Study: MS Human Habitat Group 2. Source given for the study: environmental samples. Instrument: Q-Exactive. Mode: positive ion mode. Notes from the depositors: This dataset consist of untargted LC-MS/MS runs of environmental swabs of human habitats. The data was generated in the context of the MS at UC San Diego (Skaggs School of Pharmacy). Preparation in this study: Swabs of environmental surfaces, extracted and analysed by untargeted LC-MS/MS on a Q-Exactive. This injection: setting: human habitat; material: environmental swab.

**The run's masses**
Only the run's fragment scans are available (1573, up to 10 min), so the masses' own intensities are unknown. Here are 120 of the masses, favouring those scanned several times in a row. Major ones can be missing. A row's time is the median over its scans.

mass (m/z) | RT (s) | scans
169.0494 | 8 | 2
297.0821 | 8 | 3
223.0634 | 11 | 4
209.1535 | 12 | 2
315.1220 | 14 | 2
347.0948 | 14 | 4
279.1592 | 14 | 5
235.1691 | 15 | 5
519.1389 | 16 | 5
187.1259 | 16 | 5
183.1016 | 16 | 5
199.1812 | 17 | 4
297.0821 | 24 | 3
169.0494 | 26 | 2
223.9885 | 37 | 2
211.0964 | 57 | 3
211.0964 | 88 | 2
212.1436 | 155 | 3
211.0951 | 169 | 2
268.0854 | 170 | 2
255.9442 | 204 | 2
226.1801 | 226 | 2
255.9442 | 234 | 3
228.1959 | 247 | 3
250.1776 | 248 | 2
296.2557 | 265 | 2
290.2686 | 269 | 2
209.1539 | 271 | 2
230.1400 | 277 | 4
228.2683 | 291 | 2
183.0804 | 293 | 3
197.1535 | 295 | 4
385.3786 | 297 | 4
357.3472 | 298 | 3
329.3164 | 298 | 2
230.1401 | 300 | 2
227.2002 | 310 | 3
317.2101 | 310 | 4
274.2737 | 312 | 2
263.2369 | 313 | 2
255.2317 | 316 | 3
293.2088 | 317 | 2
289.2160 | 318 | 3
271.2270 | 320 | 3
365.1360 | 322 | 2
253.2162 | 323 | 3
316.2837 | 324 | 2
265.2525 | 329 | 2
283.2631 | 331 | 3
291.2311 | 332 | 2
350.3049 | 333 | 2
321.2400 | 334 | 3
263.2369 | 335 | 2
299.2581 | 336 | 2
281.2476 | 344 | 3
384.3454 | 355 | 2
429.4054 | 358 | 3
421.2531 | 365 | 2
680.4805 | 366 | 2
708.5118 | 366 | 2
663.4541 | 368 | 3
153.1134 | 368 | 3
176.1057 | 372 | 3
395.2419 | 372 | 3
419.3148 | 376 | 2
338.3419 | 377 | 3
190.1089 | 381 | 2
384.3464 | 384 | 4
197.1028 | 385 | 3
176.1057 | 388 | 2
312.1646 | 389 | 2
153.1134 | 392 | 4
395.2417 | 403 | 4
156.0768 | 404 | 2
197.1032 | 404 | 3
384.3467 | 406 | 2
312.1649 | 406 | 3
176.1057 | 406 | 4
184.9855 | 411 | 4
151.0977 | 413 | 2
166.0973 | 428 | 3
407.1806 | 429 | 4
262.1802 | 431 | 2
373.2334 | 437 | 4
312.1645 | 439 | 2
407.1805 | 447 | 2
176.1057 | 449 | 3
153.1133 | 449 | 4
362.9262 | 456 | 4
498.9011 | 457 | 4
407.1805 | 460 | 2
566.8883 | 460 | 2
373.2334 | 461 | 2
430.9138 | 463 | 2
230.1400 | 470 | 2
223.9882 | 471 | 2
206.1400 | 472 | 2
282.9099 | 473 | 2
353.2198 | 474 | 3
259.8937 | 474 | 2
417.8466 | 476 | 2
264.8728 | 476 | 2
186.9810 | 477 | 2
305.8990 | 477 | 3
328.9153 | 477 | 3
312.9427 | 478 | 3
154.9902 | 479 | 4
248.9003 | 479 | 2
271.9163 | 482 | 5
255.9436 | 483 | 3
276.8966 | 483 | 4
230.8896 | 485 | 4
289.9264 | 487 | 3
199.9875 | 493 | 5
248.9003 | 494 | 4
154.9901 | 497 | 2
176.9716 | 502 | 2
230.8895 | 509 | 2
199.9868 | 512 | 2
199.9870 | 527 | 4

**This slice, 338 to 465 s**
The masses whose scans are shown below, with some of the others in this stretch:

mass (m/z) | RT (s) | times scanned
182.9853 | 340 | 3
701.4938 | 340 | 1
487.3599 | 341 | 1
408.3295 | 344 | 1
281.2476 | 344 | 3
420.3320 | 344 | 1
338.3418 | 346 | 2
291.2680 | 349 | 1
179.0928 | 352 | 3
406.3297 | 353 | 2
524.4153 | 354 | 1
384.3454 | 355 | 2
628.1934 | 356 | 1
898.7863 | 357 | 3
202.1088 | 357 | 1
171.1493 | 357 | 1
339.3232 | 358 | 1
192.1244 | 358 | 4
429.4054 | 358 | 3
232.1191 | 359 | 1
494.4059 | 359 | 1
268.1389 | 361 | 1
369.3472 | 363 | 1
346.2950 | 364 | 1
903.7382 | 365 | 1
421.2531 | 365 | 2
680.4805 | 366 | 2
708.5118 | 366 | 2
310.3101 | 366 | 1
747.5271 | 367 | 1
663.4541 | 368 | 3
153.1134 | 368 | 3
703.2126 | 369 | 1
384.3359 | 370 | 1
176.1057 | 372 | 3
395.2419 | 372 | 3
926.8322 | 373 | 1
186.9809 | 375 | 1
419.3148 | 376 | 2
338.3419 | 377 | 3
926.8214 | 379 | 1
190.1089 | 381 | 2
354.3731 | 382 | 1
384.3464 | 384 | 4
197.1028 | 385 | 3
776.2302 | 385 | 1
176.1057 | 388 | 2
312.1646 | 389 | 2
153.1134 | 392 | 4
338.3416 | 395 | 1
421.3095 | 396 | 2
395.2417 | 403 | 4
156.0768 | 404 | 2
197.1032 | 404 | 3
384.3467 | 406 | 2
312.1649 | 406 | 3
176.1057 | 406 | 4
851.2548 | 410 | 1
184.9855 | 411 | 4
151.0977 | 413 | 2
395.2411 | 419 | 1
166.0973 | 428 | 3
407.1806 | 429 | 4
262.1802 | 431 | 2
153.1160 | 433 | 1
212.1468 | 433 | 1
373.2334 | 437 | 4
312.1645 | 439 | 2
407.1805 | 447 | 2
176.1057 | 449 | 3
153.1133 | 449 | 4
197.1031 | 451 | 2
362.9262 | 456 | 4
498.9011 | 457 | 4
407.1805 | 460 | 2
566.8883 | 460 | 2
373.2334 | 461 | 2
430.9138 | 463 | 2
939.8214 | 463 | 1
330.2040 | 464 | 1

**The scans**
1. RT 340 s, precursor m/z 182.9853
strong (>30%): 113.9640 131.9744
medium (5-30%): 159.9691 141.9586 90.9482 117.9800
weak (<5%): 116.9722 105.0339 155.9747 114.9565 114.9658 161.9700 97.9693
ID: Likely inorganic or metal-containing ion. Estimated probability 0.80.

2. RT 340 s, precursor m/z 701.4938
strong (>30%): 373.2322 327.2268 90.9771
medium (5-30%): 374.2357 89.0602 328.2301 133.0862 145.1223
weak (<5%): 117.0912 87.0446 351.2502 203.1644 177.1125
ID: Small ions: 133.0862 C6H13O3+, 89.0602 C4H9O2+. Commonly read as 89.0602 (polyethylene glycol unit), though other structures fit. No formula scored well. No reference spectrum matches.

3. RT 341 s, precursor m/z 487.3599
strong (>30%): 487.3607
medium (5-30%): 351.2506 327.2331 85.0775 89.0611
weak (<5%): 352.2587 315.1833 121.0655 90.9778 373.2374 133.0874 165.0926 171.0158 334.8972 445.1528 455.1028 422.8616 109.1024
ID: The ion is C25H52NaO7+. Another ion of the same compound would help confirm this.

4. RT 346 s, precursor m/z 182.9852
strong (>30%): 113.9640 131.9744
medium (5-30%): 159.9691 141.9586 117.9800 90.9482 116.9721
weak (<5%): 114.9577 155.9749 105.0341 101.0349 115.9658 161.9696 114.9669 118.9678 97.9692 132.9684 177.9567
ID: Likely inorganic or metal-containing ion. Estimated probability 0.80.

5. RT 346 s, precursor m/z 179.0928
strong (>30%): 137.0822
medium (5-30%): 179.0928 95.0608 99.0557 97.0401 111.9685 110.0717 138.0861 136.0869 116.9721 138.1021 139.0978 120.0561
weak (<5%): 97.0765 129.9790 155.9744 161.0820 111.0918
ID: C8H11N4O+; most likely C8H10N4O as [M+H]+. No structure assigned. Estimated probability 0.83.
Peak formulas, by exact mass: 95.0608 C5H7N2+ (loss of C3H4N2O); 97.0401 C4H5N2O+ (loss of C4H6N2); 97.0765 C5H9N2+ (loss of C3H2N2O); 99.0557 C4H7N2O+ (loss of C4H4N2); 110.0717 C5H8N3+ (loss of C3H3NO); 120.0561 C6H6N3+ (loss of C2H5NO); 136.0869 C7H10N3+ (loss of HNCO); 137.0822 C6H9N4+ (loss of C2H2O); 179.0928 C8H11N4O+ (precursor)

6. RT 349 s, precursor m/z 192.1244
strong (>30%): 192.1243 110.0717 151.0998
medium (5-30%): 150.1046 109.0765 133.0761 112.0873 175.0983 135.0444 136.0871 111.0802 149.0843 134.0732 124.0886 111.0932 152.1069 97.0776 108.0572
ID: The ion is C9H14N5+. A better scan would help confirm this. Estimated probability 0.98.
Peak formulas, by exact mass: 109.0765 C6H9N2+ (loss of C3H5N3); 110.0717 C5H8N3+ (loss of C4H6N2); 112.0873 C5H10N3+ (loss of C4H4N2); 133.0761 C8H9N2+ (loss of CH5N3); 136.0871 C7H10N3+ (loss of C2H4N2); 152.1069 C7H12N4+•; 175.0983 C9H11N4+ (loss of NH3); 192.1243 C9H14N5+ (precursor)

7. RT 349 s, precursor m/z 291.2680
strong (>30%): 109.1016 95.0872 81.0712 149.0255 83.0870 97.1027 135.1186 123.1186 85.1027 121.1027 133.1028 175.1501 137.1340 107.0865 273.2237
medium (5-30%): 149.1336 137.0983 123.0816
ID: Small ions: 109.1016 C8H13+. No formula scored well. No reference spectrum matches.

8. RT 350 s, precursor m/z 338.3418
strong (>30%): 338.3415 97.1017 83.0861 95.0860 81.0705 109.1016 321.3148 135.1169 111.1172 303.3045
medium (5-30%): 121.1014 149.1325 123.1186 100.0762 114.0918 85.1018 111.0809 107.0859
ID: C22H44NO+; most likely C22H43NO as [M+H]+. No structure assigned. Estimated probability 0.98.
Peak formulas, by exact mass: 81.0705 C6H9+; 83.0861 C6H11+; 85.1018 C6H13+; 95.0860 C7H11+; 97.1017 C7H13+; 100.0762 C5H10NO+; 107.0859 C8H11+; 109.1016 C8H13+; 111.0809 C7H11O+; 111.1172 C8H15+; 114.0918 C6H12NO+; 121.1014 C9H13+; 135.1169 C10H15+; 149.1325 C11H17+; 338.3415 C22H44NO+ (precursor)

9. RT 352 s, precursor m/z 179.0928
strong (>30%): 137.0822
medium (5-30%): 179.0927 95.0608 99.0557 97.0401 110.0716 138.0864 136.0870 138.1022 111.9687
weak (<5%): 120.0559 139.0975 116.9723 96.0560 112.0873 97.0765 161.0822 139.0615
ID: C8H11N4O+; most likely C8H10N4O as [M+H]+. No structure assigned. Estimated probability 0.83.
Peak formulas, by exact mass: 95.0608 C5H7N2+ (loss of C3H4N2O); 96.0560 C4H6N3+ (loss of C4H5NO); 97.0401 C4H5N2O+ (loss of C4H6N2); 99.0557 C4H7N2O+ (loss of C4H4N2); 110.0716 C5H8N3+ (loss of C3H3NO); 112.0873 C5H10N3+ (loss of C3HNO); 120.0559 C6H6N3+ (loss of C2H5NO); 136.0870 C7H10N3+ (loss of HNCO); 137.0822 C6H9N4+ (loss of C2H2O); 179.0927 C8H11N4O+ (precursor)

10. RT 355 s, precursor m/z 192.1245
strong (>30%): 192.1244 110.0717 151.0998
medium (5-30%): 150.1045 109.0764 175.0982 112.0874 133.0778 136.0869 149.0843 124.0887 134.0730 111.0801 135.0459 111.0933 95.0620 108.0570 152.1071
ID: The ion is C9H14N5+. A better scan would help confirm this.

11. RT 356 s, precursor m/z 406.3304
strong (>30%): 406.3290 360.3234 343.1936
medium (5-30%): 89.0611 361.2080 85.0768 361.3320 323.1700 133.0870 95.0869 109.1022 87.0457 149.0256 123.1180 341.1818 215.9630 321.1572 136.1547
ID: Tentative composition C23H45NNaO3+. Another ion of the same compound would help confirm this.

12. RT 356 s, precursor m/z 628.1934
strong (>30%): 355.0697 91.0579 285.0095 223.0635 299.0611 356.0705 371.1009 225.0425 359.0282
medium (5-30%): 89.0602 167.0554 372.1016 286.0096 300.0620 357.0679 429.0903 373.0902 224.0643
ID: Likely siloxane background ion. Estimated probability 0.95.

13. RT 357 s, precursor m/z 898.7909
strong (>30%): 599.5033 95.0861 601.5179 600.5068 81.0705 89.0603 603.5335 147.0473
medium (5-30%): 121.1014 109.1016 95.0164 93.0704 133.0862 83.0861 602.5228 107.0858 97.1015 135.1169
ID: Small ions: 135.1169 C10H15+, 133.0862 C6H13O3+, 121.1014 C9H13+, 109.1016 C8H13+, 107.0858 C8H11+, 97.1015 C7H13+, 95.0861 C7H11+, 93.0704 C7H9+, 89.0603 C4H9O2+, 83.0861 C6H11+, 81.0705 C6H9+. Commonly read as 133.0862 (polyethylene glycol unit), 89.0603 (polyethylene glycol unit), though other structures fit. No formula scored well. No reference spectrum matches.

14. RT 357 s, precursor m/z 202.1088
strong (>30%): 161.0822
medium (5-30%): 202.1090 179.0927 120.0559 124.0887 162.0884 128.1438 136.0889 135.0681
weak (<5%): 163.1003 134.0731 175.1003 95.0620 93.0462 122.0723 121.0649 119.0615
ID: Tentative composition C10H12N5+. The call may need more than this one scan. Estimated probability 0.82.
Peak formulas, by exact mass: 120.0559 C6H6N3+ (loss of C4H6N2); 161.0822 C8H9N4+ (loss of C2H3N); 202.1090 C10H12N5+ (precursor)

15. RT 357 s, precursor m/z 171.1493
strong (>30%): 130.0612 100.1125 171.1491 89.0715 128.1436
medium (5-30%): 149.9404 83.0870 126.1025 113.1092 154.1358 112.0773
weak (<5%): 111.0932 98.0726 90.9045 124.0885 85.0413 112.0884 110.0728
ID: Tentative composition C9H19N2O+. Estimated probability 0.64.
Peak formulas, by exact mass: 89.0715 C3H9N2O+ (loss of C6H10); 100.1125 C6H14N+ (loss of C3H5NO); 128.1436 C8H18N+ (loss of HNCO); 171.1491 C9H19N2O+ (precursor)

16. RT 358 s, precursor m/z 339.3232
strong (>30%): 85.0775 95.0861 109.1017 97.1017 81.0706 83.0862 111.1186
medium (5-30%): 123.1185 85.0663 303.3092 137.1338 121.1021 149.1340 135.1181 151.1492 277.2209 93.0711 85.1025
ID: Small ions: 121.1021 C9H13+, 109.1017 C8H13+, 97.1017 C7H13+, 95.0861 C7H11+, 83.0862 C6H11+, 81.0706 C6H9+. No formula scored well. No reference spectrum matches.

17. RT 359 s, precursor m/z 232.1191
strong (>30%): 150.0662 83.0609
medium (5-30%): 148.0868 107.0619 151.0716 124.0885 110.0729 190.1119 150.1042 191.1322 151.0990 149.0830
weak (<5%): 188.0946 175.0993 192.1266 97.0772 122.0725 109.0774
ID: Tentative composition C11H14N5O+. The call may need more than this one scan. Estimated probability 0.70.
Peak formulas, by exact mass: 83.0609 C4H7N2+ (loss of C7H7N3O); 148.0868 C8H10N3+ (loss of C3H4N2O); 149.0830 C7H9N4+ (loss of C4H5NO); 150.0662 C7H8N3O+ (loss of C4H6N2); 151.0990 C7H11N4+ (loss of C4H3NO)

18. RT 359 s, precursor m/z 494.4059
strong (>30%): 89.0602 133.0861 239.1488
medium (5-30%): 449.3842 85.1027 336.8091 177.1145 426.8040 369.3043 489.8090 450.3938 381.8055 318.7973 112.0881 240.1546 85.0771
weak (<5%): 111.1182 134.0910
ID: Small ions: 133.0861 C6H13O3+, 89.0602 C4H9O2+. Commonly read as 133.0861 (polyethylene glycol unit), 89.0602 (polyethylene glycol unit), though other structures fit. No formula scored well. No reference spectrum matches.

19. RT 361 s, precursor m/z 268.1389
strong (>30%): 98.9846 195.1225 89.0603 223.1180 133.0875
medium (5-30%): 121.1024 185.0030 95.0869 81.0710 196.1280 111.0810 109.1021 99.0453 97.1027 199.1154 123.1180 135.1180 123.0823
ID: Tentative composition C10H22NO7+. The call may need more than this one scan.

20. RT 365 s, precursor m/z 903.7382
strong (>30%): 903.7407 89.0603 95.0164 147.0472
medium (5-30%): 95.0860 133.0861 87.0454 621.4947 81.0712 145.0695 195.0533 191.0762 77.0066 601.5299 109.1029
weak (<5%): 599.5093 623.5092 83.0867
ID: Tentative composition C57H100NaO6+.

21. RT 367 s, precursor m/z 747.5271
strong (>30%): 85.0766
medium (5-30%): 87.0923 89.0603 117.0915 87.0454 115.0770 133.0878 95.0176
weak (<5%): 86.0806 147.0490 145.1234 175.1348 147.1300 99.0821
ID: Small ions: 117.0915 C6H13O2+, 89.0603 C4H9O2+, 87.0923 C4H11N2+, 85.0766 C4H9N2+. Commonly read as 89.0603 (polyethylene glycol unit), though other structures fit. No formula scored well. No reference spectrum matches.

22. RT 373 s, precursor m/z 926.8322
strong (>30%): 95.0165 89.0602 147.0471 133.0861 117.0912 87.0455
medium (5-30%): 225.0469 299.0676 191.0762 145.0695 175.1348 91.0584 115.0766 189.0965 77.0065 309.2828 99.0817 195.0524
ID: Small ions: 133.0861 C6H13O3+, 117.0912 C6H13O2+, 89.0602 C4H9O2+. Commonly read as 133.0861 (polyethylene glycol unit), 89.0602 (polyethylene glycol unit), though other structures fit. No formula scored well. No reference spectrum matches.

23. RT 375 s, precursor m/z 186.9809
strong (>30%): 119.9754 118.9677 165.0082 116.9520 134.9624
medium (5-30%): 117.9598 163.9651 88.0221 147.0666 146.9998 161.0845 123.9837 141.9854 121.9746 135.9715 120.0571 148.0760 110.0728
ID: No formula scored well. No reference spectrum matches.

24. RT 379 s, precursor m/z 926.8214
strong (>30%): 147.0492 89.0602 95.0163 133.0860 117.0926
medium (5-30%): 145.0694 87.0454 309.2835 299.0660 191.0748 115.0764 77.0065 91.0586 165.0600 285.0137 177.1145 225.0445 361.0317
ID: Small ions: 133.0860 C6H13O3+, 89.0602 C4H9O2+. Commonly read as 133.0860 (polyethylene glycol unit), 89.0602 (polyethylene glycol unit), though other structures fit. No formula scored well. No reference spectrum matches.

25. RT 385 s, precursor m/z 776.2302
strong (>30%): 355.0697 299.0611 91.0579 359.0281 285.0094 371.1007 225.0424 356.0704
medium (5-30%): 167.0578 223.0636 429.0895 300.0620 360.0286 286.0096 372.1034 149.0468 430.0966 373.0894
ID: Likely siloxane background ion. Estimated probability 0.95.

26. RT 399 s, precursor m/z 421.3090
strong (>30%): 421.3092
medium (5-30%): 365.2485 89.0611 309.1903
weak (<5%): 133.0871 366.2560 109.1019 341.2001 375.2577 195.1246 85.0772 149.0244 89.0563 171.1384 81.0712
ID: Neutral losses: C4H8 to 365.2485. Small ions: 171.1384 C10H19O2+, 109.1019 C8H13+. No formula scored well. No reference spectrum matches.

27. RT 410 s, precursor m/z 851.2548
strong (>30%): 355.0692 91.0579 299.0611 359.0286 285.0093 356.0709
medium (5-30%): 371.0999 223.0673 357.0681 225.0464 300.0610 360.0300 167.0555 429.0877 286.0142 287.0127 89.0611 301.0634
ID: Likely siloxane background ion. Estimated probability 0.95.

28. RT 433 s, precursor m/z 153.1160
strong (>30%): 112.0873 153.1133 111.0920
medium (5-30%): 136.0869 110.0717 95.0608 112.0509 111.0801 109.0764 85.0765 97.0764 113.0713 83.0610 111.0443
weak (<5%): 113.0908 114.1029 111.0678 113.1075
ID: Small ions: 83.0610 C4H7N2+. No formula scored well. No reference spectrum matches.

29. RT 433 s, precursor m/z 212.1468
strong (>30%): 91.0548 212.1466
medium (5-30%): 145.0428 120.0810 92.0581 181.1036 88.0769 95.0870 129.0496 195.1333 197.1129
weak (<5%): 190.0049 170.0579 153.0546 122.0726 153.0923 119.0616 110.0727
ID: Tentative composition C12H22NS+. Estimated probability 0.57.
Peak formulas, by exact mass: 91.0548 C7H7+; 120.0810 C8H10N+; 212.1466 C12H22NS+ (precursor)

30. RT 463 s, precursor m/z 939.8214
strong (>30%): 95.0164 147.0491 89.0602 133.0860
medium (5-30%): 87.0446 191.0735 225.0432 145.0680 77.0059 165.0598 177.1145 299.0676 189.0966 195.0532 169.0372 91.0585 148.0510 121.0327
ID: Small ions: 133.0860 C6H13O3+, 89.0602 C4H9O2+, 87.0446 C4H7O2+. Commonly read as 133.0860 (polyethylene glycol unit), 89.0602 (polyethylene glycol unit), though other structures fit. No formula scored well. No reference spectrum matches.

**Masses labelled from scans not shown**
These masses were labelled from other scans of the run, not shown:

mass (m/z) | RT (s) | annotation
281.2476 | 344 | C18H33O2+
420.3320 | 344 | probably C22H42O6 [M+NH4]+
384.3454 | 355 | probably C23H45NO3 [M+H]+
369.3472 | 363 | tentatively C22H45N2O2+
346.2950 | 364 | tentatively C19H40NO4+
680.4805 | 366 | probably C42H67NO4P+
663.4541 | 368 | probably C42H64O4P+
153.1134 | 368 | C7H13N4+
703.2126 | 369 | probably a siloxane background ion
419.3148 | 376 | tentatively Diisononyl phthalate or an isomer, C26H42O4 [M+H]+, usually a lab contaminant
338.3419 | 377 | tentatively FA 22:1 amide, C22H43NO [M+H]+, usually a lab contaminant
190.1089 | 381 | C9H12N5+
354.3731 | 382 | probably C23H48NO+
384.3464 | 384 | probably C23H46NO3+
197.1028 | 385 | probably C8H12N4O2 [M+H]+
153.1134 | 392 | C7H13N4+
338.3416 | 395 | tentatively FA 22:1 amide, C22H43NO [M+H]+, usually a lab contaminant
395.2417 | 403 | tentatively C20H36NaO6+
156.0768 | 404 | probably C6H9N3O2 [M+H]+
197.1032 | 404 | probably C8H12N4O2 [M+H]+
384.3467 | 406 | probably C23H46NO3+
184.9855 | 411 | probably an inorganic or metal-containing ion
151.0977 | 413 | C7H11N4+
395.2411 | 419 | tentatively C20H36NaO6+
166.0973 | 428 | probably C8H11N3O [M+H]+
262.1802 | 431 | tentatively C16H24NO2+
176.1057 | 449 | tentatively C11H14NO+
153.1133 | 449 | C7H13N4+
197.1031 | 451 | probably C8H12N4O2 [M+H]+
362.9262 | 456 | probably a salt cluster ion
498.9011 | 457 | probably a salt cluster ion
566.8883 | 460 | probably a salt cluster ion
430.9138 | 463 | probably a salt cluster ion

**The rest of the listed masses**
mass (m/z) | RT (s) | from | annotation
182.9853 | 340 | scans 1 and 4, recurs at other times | probably an inorganic or metal-containing ion (perhaps background, or a peak's tail)
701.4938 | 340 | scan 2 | unassigned
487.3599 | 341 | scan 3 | probably C25H52NaO7+
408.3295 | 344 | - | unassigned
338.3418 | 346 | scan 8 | probably C22H43NO [M+H]+
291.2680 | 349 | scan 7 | unassigned
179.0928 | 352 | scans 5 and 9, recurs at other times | probably C8H10N4O [M+H]+ (perhaps background, or a peak's tail)
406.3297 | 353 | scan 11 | tentatively C23H45NNaO3+
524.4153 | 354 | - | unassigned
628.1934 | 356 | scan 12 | probably a siloxane background ion
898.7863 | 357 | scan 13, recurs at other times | unassigned (perhaps background, or a peak's tail)
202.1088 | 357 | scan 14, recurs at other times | tentatively C10H12N5+ (perhaps background, or a peak's tail)
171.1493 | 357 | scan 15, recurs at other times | tentatively C9H19N2O+ (perhaps background, or a peak's tail)
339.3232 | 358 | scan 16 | unassigned
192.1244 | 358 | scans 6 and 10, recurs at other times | probably C9H14N5+ (perhaps background, or a peak's tail)
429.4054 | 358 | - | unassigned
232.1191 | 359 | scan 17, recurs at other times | tentatively C11H14N5O+ (perhaps background, or a peak's tail)
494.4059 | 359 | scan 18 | unassigned
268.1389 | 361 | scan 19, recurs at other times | tentatively C10H22NO7+ (perhaps background, or a peak's tail)
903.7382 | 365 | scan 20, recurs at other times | tentatively C57H100NaO6+ (perhaps background, or a peak's tail)
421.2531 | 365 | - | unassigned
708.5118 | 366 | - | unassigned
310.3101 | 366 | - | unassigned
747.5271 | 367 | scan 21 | unassigned
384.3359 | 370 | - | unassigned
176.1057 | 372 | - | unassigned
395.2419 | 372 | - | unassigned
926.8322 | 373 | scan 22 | unassigned
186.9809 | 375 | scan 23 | unassigned
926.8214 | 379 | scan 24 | unassigned
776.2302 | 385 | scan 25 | probably a siloxane background ion
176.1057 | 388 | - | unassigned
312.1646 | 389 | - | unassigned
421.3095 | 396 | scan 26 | unassigned
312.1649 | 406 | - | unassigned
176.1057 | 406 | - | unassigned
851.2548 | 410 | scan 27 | probably a siloxane background ion
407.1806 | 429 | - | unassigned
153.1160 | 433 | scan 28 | unassigned
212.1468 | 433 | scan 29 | tentatively C12H22NS+
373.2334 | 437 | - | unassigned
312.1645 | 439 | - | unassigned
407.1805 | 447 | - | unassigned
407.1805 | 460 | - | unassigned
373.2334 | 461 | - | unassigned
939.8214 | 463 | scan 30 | unassigned
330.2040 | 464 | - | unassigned